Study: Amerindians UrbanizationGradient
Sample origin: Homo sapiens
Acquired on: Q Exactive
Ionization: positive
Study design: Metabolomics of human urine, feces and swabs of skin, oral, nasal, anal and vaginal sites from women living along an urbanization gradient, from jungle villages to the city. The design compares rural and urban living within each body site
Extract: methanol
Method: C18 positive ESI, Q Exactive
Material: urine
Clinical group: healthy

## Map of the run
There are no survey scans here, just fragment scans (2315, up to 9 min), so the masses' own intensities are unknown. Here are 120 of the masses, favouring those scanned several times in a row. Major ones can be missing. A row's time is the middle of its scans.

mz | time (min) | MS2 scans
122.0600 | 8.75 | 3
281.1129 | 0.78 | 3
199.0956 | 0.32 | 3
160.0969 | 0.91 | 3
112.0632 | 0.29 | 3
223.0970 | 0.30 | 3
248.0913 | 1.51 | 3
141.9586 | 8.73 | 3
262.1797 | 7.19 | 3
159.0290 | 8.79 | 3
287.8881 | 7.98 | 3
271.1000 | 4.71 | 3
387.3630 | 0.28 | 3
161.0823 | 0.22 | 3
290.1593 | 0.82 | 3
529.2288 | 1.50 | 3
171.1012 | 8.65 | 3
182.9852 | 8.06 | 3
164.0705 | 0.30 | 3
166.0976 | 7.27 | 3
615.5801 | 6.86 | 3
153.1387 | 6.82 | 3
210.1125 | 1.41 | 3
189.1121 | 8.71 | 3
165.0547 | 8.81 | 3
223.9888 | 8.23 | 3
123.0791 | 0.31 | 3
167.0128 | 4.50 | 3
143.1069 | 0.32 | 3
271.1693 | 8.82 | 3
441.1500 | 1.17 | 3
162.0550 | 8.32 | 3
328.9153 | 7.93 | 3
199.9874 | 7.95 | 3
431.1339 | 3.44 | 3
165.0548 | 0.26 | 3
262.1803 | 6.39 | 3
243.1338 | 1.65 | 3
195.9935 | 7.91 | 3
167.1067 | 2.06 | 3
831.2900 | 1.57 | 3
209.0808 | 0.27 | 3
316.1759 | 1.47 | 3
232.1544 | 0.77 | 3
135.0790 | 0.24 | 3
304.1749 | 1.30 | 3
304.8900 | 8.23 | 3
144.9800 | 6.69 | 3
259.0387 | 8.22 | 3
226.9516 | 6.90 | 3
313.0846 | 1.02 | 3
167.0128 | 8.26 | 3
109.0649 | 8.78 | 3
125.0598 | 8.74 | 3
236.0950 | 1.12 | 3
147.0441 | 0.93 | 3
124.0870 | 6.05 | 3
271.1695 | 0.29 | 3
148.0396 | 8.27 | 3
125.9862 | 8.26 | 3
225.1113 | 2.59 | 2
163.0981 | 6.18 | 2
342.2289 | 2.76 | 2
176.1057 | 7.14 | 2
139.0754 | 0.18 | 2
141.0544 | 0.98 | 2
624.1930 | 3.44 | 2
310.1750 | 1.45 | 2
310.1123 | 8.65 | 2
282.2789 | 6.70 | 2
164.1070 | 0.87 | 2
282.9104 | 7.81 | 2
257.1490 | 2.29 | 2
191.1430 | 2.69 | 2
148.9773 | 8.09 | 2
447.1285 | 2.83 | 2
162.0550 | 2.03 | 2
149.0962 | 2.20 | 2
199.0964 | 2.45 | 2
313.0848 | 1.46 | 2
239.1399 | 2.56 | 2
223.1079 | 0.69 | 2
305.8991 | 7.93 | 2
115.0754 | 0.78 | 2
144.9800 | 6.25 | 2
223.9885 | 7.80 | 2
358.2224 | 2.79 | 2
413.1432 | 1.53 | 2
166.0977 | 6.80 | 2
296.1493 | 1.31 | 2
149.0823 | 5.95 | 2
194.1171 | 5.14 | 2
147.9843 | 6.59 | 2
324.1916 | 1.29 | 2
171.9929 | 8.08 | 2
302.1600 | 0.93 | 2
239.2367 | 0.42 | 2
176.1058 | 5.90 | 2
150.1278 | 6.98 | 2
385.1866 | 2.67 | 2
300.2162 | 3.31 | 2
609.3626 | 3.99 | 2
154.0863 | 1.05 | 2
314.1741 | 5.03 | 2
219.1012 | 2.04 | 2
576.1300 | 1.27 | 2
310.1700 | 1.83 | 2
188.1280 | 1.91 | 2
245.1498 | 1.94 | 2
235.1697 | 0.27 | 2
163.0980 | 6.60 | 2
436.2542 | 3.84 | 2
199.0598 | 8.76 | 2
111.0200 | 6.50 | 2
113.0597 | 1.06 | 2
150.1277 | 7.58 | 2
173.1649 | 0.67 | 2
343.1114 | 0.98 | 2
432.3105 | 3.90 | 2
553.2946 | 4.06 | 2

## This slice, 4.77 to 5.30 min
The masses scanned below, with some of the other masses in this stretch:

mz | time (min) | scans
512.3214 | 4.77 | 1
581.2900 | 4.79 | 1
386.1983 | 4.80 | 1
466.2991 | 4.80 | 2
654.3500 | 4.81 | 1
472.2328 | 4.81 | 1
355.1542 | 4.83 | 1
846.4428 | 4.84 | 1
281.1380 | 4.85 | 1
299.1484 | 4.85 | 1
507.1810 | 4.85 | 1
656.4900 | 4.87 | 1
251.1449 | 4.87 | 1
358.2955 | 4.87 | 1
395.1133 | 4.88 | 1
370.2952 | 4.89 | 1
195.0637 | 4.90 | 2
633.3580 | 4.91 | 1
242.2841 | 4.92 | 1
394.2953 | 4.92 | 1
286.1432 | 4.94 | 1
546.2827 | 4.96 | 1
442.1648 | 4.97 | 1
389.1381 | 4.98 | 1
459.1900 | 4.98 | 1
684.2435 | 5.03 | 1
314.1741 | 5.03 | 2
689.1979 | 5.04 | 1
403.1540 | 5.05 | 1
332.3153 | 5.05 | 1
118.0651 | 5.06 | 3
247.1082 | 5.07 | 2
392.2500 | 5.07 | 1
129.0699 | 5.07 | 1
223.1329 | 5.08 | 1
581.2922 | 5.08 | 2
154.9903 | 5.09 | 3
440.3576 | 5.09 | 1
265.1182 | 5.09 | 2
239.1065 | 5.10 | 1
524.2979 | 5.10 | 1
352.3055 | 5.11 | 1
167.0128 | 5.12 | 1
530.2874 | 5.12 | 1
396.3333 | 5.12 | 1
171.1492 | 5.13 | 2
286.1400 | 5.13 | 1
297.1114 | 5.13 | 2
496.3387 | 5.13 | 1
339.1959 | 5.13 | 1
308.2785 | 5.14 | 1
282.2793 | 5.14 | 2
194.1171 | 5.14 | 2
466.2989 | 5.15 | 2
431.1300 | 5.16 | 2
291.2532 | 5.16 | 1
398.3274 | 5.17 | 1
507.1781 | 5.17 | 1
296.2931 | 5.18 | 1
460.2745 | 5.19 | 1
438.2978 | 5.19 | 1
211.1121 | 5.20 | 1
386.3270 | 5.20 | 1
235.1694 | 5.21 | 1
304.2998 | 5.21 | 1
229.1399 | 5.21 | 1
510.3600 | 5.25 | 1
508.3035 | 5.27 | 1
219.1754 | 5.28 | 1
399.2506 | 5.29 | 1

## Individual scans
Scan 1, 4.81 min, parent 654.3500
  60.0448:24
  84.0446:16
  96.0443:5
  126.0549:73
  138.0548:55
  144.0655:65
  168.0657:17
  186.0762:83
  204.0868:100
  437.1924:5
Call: By mass alone: 168.0657 C8H10NO3+, 144.0655 C6H10NO3+, 126.0549 C6H8NO2+, 84.0446 C4H6NO+, 60.0448 C2H6NO+. Commonly read as 84.0446 (glutamate or glutamine fragment), though other structures fit. Formula candidates: C33H52NO12+, score 0.23.

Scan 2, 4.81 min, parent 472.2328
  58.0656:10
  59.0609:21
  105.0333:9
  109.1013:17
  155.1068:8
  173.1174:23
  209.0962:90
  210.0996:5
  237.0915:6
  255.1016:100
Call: Best ion formula, uncertain: C26H34NO7+.
Peak formulas, by exact mass:
105.0333: C7H5O+
109.1013: C8H13+
155.1068: C9H15O2+
173.1174: C9H17O3+
209.0962: C15H13O+
237.0915: C16H13O2+
255.1016: C16H15O3+
Candidates for C26H30O7 [M+NH4]+, with the chance of each:
CCOc1cccc2c(OC(=O)OC(C)(C)C)c3ccccc3c(OC(=O)OC(C)(C)C)c12 0.10
CCOc1ccc2c(OC(=O)OC(C)(C)C)c3ccccc3c(OC(=O)OC(C)(C)C)c2c1 0.05
not listed 0.85

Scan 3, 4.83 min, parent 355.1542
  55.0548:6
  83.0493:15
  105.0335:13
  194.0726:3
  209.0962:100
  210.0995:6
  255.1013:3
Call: Best ion formula, uncertain: C21H23O5+.
Peak formulas, by exact mass:
55.0548: C4H7+
83.0493: C5H7O+
105.0335: C7H5O+
209.0962: C15H13O+

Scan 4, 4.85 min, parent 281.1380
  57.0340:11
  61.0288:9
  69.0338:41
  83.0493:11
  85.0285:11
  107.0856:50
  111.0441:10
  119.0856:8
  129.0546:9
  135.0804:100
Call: The ion is C15H21O5+.
Peak formulas, by exact mass:
57.0340: C3H5O+
61.0288: C2H5O2+
69.0338: C4H5O+
83.0493: C5H7O+
85.0285: C4H5O2+
107.0856: C8H11+
111.0441: C6H7O2+
119.0856: C9H11+
129.0546: C6H9O3+
135.0804: C9H11O+
Candidates for C15H22O6 [M+H-H2O]+, with the chance of each:
Cc1ccc(C2OC(CO)C(O)C(C(O)CO)O2)cc1C 0.27
Cc1ccc(C2OCC(O)C(C(O)C(O)CO)O2)cc1C 0.09
Cc1ccc(C2OCC(O)C(C(O)C(O)CO)O2)c(C)c1 0.07
not listed 0.57

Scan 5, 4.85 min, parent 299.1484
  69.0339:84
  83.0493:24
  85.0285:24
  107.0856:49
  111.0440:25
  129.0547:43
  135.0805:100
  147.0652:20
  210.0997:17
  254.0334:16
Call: C15H23O6+; most likely C15H22O6 as [M+H]+. No structure assigned.
Peak formulas, by exact mass:
69.0339: C4H5O+
83.0493: C5H7O+
85.0285: C4H5O2+
107.0856: C8H11+
111.0440: C6H7O2+
129.0547: C6H9O3+
135.0805: C9H11O+
147.0652: C6H11O4+
Candidates for C15H22O6 [M+H]+, with the chance of each:
Cc1ccc(C2OCC(O)C(C(O)C(O)CO)O2)cc1C 0.14
Cc1ccc(C2OC(CO)C(O)C(C(O)CO)O2)cc1C 0.11
Cc1ccc(C2OCC(O)C(C(O)C(O)CO)O2)c(C)c1 0.05
not listed 0.70

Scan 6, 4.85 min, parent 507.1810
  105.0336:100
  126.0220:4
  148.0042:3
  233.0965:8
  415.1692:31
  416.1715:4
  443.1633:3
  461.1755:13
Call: Losses from the precursor: CH2O2 to 461.1755. Formula candidates: C24H31N2O8S+, score 0.09.

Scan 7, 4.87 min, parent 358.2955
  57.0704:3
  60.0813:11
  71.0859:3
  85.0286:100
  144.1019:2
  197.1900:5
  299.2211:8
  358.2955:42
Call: acylcarnitine; CAR 13:0; C20H39NO4; [M+H]+.
Peak formulas, by exact mass:
60.0813: C3H10N+
85.0286: C4H5O2+
197.1900: C13H25O+
299.2211: C17H31O4+
358.2955: C20H40NO4+ (precursor)

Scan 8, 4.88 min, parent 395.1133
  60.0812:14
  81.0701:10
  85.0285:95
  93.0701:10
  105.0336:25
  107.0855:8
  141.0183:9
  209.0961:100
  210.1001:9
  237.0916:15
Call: [M+H-2H2O]+ of C22H22O9; a weak lead is Ketoprofen glucuronide, CC(C(=O)OC1OC(C(=O)O)C(O)C(O)C1O)c1cccc(C(=O)c2ccccc2)c1 or something close to it. Likely class: Benzene and substituted derivatives.
Peak formulas, by exact mass:
81.0701: C6H9+
85.0285: C4H5O2+
93.0701: C7H9+
105.0336: C7H5O+
107.0855: C8H11+
141.0183: C6H5O4+
209.0961: C15H13O+
237.0916: C16H13O2+
Candidates, with the chance of each:
Ketoprofen glucuronide, CC(C(=O)OC1OC(C(=O)O)C(O)C(O)C1O)c1cccc(C(=O)c2ccccc2)c1 as [M+H-2H2O]+ 0.36
CC(C(=O)OCC(O)C1OC(=O)C(O)=C1O)c1cccc(C(=O)c2ccccc2)c1 as [M+H-H2O]+ 0.11
not listed 0.53

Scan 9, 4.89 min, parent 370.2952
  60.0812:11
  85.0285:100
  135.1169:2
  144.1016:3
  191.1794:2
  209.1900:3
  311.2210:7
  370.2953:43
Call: C21H40NO4+; most likely C21H40NO4 as [M]+. No structure assigned.
Peak formulas, by exact mass:
60.0812: C3H10N+
85.0285: C4H5O2+
311.2210: C18H31O4+
370.2953: C21H40NO4+ (precursor)

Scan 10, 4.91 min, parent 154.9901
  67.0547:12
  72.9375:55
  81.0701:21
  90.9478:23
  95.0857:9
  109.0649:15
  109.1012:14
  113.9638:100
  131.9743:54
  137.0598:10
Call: Reads as inorganic or metal-containing ion.

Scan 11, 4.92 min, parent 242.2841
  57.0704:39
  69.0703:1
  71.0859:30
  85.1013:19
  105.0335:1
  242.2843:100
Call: The ion is C16H36N+.
Peak formulas, by exact mass:
57.0704: C4H9+
71.0859: C5H11+
85.1013: C6H13+
242.2843: C16H36N+ (precursor)

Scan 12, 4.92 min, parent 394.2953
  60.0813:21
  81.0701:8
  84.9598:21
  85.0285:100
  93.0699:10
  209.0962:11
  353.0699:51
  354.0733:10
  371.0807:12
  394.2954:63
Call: The ion is C23H40NO4+.
Peak formulas, by exact mass:
60.0813: C3H10N+
81.0701: C6H9+
85.0285: C4H5O2+
93.0699: C7H9+
209.0962: C15H13O+
394.2954: C23H40NO4+ (precursor)

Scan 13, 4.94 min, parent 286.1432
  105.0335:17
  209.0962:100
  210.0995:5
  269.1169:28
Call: The ion is C17H20NO3+.
Peak formulas, by exact mass:
105.0335: C7H5O+
209.0962: C15H13O+
269.1169: C17H17O3+

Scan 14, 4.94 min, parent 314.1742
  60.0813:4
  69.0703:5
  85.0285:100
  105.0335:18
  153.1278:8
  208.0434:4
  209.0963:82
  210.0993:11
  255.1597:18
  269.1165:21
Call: Best ion formula, uncertain: C19H24NO3+.
Peak formulas, by exact mass:
60.0813: C3H10N+
69.0703: C5H9+
85.0285: C4H5O2+
105.0335: C7H5O+
153.1278: C10H17O+
209.0963: C15H13O+
269.1165: C17H17O3+

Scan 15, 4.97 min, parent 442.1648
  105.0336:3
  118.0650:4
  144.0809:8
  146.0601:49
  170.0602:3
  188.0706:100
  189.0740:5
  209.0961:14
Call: By mass alone: 144.0809 C10H10N+. Formula candidates: C19H28N3O7S+, score 0.28.

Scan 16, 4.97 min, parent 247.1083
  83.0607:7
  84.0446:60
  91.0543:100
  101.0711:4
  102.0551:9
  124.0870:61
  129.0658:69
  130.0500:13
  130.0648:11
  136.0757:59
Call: Likely Antineoplaston A10, O=C1CCC(NC(=O)Cc2ccccc2)C(=O)N1 (C13H14N2O3, [M+H]+).
Peak formulas, by exact mass:
83.0607: C4H7N2+
84.0446: C4H6NO+
91.0543: C7H7+ benzyl/tropylium
102.0551: C4H8NO2+
129.0658: C5H9N2O2+ (*NC1CCC(=O)NC1=O)
130.0500: C5H8NO3+
130.0648: C9H8N+
136.0757: C8H10NO+ (*NC(=O)Cc1ccccc1)
Candidates, with the chance of each:
Antineoplaston A10, O=C1CCC(NC(=O)Cc2ccccc2)C(=O)N1 as [M+H]+ 0.79
Phenylacetylglutamine, NC(=O)CCC(NC(=O)Cc1ccccc1)C(=O)O as [M+H-H2O]+ 0.14
not listed 0.07

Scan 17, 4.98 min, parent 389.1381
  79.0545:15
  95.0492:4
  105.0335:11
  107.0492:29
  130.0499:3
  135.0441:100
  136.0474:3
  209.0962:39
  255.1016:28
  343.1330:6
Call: C24H21O5+; most likely C24H20O5 as [M+H]+. No structure assigned.
Peak formulas, by exact mass:
79.0545: C6H7+
95.0492: C6H7O+
105.0335: C7H5O+
107.0492: C7H7O+
135.0441: C8H7O2+
209.0962: C15H13O+
255.1016: C16H15O3+
343.1330: C23H19O3+
Candidates for C24H20O5 [M+H]+, with the chance of each:
COc1ccc(C(=O)C=Cc2cccc(OC(=O)c3cccc(OC)c3)c2)cc1 0.09
COc1cccc(C(=O)Oc2ccc(C=CC(=O)c3ccccc3)cc2OC)c1 0.04
COc1ccc(C(=O)C=Cc2ccc(OC(=O)c3cccc(OC)c3)cc2)cc1 0.04
not listed 0.83

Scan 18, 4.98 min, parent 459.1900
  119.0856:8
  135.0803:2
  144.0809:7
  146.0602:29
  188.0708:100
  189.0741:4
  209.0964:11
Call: By mass alone: 144.0809 C10H10N+, 119.0856 C9H11+.

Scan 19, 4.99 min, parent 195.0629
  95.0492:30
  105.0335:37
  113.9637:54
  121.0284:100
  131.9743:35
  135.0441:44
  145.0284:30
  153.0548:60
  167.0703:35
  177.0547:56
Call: By mass alone: 153.0548 C8H9O3+, 95.0492 C6H7O+.

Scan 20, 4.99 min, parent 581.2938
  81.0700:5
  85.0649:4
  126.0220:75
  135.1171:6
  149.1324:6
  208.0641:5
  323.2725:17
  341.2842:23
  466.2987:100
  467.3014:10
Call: The ion is C26H49N2O8S2+. Likely class: Steroids and steroid derivatives.
Peak formulas, by exact mass:
81.0700: C6H9+
85.0649: C5H9O+
126.0220: C2H8NO3S+
135.1171: C10H15+
149.1324: C11H17+
208.0641: C7H14NO4S+
323.2725: C24H35+
341.2842: C24H37O+

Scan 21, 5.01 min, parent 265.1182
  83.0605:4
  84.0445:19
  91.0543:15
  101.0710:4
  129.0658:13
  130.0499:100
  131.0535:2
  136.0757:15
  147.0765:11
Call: Level 2: Phenylacetylglutamine | C13H16N2O4 | [M+H]+ | NC(=O)CCC(NC(=O)Cc1ccccc1)C(=O)O.
Peak formulas, by exact mass:
83.0605: C4H7N2+
84.0445: C4H6NO+
91.0543: C7H7+ benzyl/tropylium
101.0710: C4H9N2O+
129.0658: C5H9N2O2+
130.0499: C5H8NO3+ (*C(CCC(N)=O)C(=O)O)
136.0757: C8H10NO+ (*NC(=O)Cc1ccccc1)
147.0765: C5H11N2O3+ (*NC(CCC(N)=O)C(=O)O)

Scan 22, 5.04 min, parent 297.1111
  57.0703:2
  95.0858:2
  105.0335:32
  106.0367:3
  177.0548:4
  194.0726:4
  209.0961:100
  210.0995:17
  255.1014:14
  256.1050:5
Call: C18H17O4+; most likely C18H16O4 as [M+H]+. No structure assigned.
Peak formulas, by exact mass:
105.0335: C7H5O+
209.0961: C15H13O+
255.1014: C16H15O3+
Candidates for C18H16O4 [M+H]+, with the chance of each:
CC(=O)OC(=O)C(C)c1cccc(C(=O)c2ccccc2)c1 (in silico) 0.17
4-(3-benzoylphenyl)-3-oxopentanoic acid, CC(C(=O)CC(=O)O)c1cccc(C(=O)c2ccccc2)c1 0.03
not listed 0.80

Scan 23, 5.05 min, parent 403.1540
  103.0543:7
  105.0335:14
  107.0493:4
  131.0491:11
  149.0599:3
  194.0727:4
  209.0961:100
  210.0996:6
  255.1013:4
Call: Best ion formula, uncertain: C25H23O5+.
Peak formulas, by exact mass:
103.0543: C8H7+
105.0335: C7H5O+
107.0493: C7H7O+
131.0491: C9H7O+
209.0961: C15H13O+
255.1013: C16H15O3+

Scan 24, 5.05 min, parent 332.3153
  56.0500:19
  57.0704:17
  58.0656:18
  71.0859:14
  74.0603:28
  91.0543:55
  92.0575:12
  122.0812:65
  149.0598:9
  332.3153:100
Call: Best ion formula, uncertain: C19H42NO3+.
Peak formulas, by exact mass:
56.0500: C3H6N+
57.0704: C4H9+
58.0656: C3H8N+
71.0859: C5H11+
74.0603: C3H8NO+
91.0543: C7H7+
122.0812: C4H12NO3+
332.3153: C19H42NO3+ (precursor)
Candidates for C19H42NO3 [M]+, with the chance of each:
CCCCCCCCCCCCCCC[N+](O)(CCO)CCO (in silico) 0.12
not listed 0.88

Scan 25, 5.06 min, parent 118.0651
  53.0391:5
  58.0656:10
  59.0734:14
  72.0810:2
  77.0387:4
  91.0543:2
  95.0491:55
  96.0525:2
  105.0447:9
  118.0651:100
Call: Best ion formula, uncertain: C8H8N+.

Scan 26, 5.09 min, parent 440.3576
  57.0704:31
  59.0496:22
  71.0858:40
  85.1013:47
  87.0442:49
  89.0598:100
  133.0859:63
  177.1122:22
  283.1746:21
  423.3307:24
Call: C22H50NO7+; most likely C22H46O7 as [M+NH4]+. No structure assigned. Likely class: Organooxygen compounds.
Peak formulas, by exact mass:
57.0704: C4H9+
59.0496: C3H7O+
71.0858: C5H11+
85.1013: C6H13+
87.0442: C4H7O2+
89.0598: C4H9O2+
133.0859: C6H13O3+
177.1122: C8H17O4+
283.1746: C12H27O7+
423.3307: C22H47O7+
Candidates for C22H46O7 [M+NH4]+, with the chance of each:
CCCCCCCCCCOCCOCCOCCOCCOCCOCCO 0.44
CC(C)CCCCCCCOCCOCCOCCOCCOCCOCCO 0.07
not listed 0.49

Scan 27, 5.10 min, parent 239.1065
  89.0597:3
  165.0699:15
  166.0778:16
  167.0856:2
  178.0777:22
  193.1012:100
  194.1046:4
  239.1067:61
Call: C16H15O2+; most likely C16H14O2 as [M+H]+. No structure assigned.
Peak formulas, by exact mass:
165.0699: C13H9+
166.0778: C13H10+•
178.0777: C14H10+•
193.1012: C15H13+
239.1067: C16H15O2+ (precursor)

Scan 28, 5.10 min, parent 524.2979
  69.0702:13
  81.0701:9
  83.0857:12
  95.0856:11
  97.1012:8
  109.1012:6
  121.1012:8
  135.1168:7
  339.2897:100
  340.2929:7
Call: The ion is C24H47NO9P+.
Peak formulas, by exact mass:
69.0702: C5H9+
81.0701: C6H9+
83.0857: C6H11+
95.0856: C7H11+
97.1012: C7H13+
109.1012: C8H13+
121.1012: C9H13+
135.1168: C10H15+
339.2897: C21H39O3+

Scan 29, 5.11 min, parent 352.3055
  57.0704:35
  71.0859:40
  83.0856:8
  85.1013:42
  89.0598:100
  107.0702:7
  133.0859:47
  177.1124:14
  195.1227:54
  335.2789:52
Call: C18H42NO5+; most likely C18H38O5 as [M+NH4]+. No structure assigned.
Peak formulas, by exact mass:
57.0704: C4H9+
71.0859: C5H11+
83.0856: C6H11+
85.1013: C6H13+
107.0702: C4H11O3+
195.1227: C8H19O5+
335.2789: C18H39O5+
Candidates for C18H38O5 [M+NH4]+, with the chance of each:
2-[2-[2-(2-decoxyethoxy)ethoxy]ethoxy]ethanol, CCCCCCCCCCOCCOCCOCCOCCO 0.37
2-[2-[2-[2-(8-methylnonoxy)ethoxy]ethoxy]ethoxy]ethanol, CC(C)CCCCCCCOCCOCCOCCOCCO 0.05
not listed 0.58

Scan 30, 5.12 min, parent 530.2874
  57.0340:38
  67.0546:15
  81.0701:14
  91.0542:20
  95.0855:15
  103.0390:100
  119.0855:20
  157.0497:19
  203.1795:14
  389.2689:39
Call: The ion is C26H45NO8P+.
Peak formulas, by exact mass:
57.0340: C3H5O+
67.0546: C5H7+
81.0701: C6H9+
91.0542: C7H7+
95.0855: C7H11+
103.0390: C4H7O3+
119.0855: C9H11+
157.0497: C7H9O4+
203.1795: C15H23+
389.2689: C24H37O4+

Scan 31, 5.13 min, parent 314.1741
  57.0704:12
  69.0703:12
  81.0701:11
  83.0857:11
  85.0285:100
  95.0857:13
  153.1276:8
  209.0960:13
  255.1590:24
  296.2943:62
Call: By mass alone: 153.1276 C10H17O+, 95.0857 C7H11+, 85.0285 C4H5O2+, 83.0857 C6H11+, 81.0701 C6H9+, 69.0703 C5H9+, 57.0704 C4H9+.

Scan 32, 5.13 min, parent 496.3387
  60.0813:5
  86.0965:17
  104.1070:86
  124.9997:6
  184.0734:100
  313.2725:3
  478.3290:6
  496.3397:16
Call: Fragments are those of a lysophosphatidylcholine. Mass fits LPC 16:0, C24H50NO7P, as [M+H]+.
Peak formulas, by exact mass:
60.0813: C3H10N+
86.0965: C5H12N+
104.1070: C5H14NO+
124.9997: C2H6O4P+
184.0734: C5H15NO4P+
478.3290: C24H49NO6P+
496.3397: C24H51NO7P+ (precursor)

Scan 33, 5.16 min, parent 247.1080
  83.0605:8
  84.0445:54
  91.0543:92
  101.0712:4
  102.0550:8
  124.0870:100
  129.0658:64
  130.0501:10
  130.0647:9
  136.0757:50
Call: Likely Antineoplaston A10, O=C1CCC(NC(=O)Cc2ccccc2)C(=O)N1 (C13H14N2O3, [M+H]+).
Peak formulas, by exact mass:
83.0605: C4H7N2+
84.0445: C4H6NO+
91.0543: C7H7+ benzyl/tropylium
101.0712: C4H9N2O+
102.0550: C4H8NO2+
129.0658: C5H9N2O2+ (*NC1CCC(=O)NC1=O)
130.0501: C5H8NO3+
130.0647: C9H8N+
136.0757: C8H10NO+ (*NC(=O)Cc1ccccc1)
Candidates, with the chance of each:
Antineoplaston A10, O=C1CCC(NC(=O)Cc2ccccc2)C(=O)N1 as [M+H]+ 0.78
Phenylacetylglutamine, NC(=O)CCC(NC(=O)Cc1ccccc1)C(=O)O as [M+H-H2O]+ 0.14
not listed 0.08

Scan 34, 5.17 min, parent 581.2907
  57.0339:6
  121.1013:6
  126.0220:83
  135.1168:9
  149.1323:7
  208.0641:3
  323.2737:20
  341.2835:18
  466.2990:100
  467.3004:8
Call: The ion is C26H49N2O8S2+.
Peak formulas, by exact mass:
57.0339: C3H5O+
121.1013: C9H13+
126.0220: C2H8NO3S+
135.1168: C10H15+
149.1323: C11H17+
323.2737: C24H35+
341.2835: C24H37O+

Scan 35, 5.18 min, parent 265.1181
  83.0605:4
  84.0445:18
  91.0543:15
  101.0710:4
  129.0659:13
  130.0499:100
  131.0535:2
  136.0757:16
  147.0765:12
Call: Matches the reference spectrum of Phenylacetylglutamine. Formula C13H16N2O4, ion [M+H]+, structure NC(=O)CCC(NC(=O)Cc1ccccc1)C(=O)O.
Peak formulas, by exact mass:
83.0605: C4H7N2+
84.0445: C4H6NO+
91.0543: C7H7+ benzyl/tropylium
101.0710: C4H9N2O+
129.0659: C5H9N2O2+
130.0499: C5H8NO3+ (*C(CCC(N)=O)C(=O)O)
136.0757: C8H10NO+ (*NC(=O)Cc1ccccc1)
147.0765: C5H11N2O3+ (*NC(CCC(N)=O)C(=O)O)

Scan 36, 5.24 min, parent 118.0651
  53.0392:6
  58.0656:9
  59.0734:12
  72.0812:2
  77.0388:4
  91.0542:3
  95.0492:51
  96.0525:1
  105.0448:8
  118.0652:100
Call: Best ion formula, uncertain: C8H8N+.

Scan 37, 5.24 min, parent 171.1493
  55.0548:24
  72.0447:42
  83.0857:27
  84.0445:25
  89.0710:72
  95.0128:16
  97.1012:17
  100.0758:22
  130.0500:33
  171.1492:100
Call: [M+H]+ of C9H18N2O; a weak lead is 3-Cyclohexyl-1,1-dimethylurea, CN(C)C(=O)NC1CCCCC1 or something close to it.
Peak formulas, by exact mass:
55.0548: C4H7+
72.0447: C3H6NO+
83.0857: C6H11+
84.0445: C4H6NO+
89.0710: C3H9N2O+
97.1012: C7H13+
100.0758: C5H10NO+
171.1492: C9H19N2O+ (precursor)
Candidates for C9H18N2O [M+H]+, with the chance of each:
3-Cyclohexyl-1,1-dimethylurea, CN(C)C(=O)NC1CCCCC1 0.43
not listed 0.57

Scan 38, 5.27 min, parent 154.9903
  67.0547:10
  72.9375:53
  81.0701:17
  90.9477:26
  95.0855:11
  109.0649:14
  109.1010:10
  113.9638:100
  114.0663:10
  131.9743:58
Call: Reads as inorganic or metal-containing ion.

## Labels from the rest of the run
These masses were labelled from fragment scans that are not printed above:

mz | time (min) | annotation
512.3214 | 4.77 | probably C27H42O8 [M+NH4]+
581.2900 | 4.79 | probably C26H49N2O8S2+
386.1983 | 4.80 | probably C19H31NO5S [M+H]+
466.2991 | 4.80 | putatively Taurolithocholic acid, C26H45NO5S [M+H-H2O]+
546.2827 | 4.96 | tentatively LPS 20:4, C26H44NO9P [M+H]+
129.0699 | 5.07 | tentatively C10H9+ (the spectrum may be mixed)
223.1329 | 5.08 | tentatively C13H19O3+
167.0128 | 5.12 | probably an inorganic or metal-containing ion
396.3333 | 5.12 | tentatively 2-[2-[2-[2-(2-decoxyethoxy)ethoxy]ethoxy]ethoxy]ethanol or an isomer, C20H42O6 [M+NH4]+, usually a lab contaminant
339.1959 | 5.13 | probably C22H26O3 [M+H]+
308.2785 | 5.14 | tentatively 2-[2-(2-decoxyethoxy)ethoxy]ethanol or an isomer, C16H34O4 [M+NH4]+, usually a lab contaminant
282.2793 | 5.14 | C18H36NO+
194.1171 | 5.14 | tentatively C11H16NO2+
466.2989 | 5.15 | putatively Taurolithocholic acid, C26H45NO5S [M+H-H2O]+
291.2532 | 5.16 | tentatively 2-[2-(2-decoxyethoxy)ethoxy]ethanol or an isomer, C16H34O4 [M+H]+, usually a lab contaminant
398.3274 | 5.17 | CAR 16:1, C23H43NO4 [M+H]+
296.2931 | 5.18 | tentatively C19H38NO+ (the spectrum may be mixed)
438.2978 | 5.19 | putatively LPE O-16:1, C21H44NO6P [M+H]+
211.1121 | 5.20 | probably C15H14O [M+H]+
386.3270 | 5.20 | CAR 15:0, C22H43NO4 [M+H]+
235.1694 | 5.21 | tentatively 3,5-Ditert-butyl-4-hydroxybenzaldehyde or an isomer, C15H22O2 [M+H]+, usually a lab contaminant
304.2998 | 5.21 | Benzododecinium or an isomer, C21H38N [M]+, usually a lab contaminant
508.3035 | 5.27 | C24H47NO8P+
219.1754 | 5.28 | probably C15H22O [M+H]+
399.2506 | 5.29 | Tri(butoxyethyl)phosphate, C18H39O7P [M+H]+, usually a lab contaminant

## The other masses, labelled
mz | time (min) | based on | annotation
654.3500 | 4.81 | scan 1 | unknown
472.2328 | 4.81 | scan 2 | tentatively C26H34NO7+
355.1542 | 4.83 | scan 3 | tentatively C21H23O5+
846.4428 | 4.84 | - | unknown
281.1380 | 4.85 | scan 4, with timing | probably [M+H-H2O]+ of the molecule that gives 299.1484 (C15H22O6)
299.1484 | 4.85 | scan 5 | probably C15H22O6 [M+H]+
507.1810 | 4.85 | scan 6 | unknown
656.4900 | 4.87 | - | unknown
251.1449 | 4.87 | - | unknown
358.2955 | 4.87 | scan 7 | CAR 13:0, C20H39NO4 [M+H]+
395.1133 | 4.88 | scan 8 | tentatively Ketoprofen glucuronide or an isomer, C22H22O9 [M+H-2H2O]+
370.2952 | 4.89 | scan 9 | probably C21H40NO4 [M]+
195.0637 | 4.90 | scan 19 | unknown
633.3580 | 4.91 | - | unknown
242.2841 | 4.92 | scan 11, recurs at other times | C16H36N+ (perhaps background, or a peak's tail)
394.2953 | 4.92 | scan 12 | C23H40NO4+
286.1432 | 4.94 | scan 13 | C17H20NO3+
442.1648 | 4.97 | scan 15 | unknown
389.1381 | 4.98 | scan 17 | probably C24H20O5 [M+H]+
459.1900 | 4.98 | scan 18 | unknown
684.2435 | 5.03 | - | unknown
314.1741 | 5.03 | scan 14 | tentatively C19H24NO3+
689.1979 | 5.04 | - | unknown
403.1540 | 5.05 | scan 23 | tentatively C25H23O5+
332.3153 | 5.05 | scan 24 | tentatively C19H42NO3+
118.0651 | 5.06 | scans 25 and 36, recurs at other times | tentatively C8H8N+ (perhaps background, or a peak's tail)
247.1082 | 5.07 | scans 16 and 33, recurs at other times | likely Antineoplaston A10, C13H14N2O3 [M+H]+ (perhaps background, or a peak's tail)
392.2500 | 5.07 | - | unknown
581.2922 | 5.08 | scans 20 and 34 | C26H49N2O8S2+
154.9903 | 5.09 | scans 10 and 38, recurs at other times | probably an inorganic or metal-containing ion (perhaps background, or a peak's tail)
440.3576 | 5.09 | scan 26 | probably C22H46O7 [M+NH4]+
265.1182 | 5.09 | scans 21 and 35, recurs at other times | putatively Phenylacetylglutamine, C13H16N2O4 [M+H]+ (perhaps background, or a peak's tail)
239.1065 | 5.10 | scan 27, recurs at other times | probably C16H14O2 [M+H]+ (perhaps background, or a peak's tail)
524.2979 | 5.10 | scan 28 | C24H47NO9P+
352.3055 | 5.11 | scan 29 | probably C18H38O5 [M+NH4]+
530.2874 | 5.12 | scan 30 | C26H45NO8P+
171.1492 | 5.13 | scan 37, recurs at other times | tentatively 3-Cyclohexyl-1,1-dimethylurea or an isomer, C9H18N2O [M+H]+ (perhaps background, or a peak's tail)
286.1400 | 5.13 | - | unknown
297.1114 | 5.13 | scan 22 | probably C18H16O4 [M+H]+
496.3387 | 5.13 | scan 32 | LPC 16:0, C24H50NO7P [M+H]+
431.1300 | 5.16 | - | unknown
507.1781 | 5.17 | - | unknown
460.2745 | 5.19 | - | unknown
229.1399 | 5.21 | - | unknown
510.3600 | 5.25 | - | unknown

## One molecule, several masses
- At 4.85 min, 2 masses probably come from one molecule, C15H22O6: 299.1484 [M+H]+ and 281.1380 [M+H-H2O]+.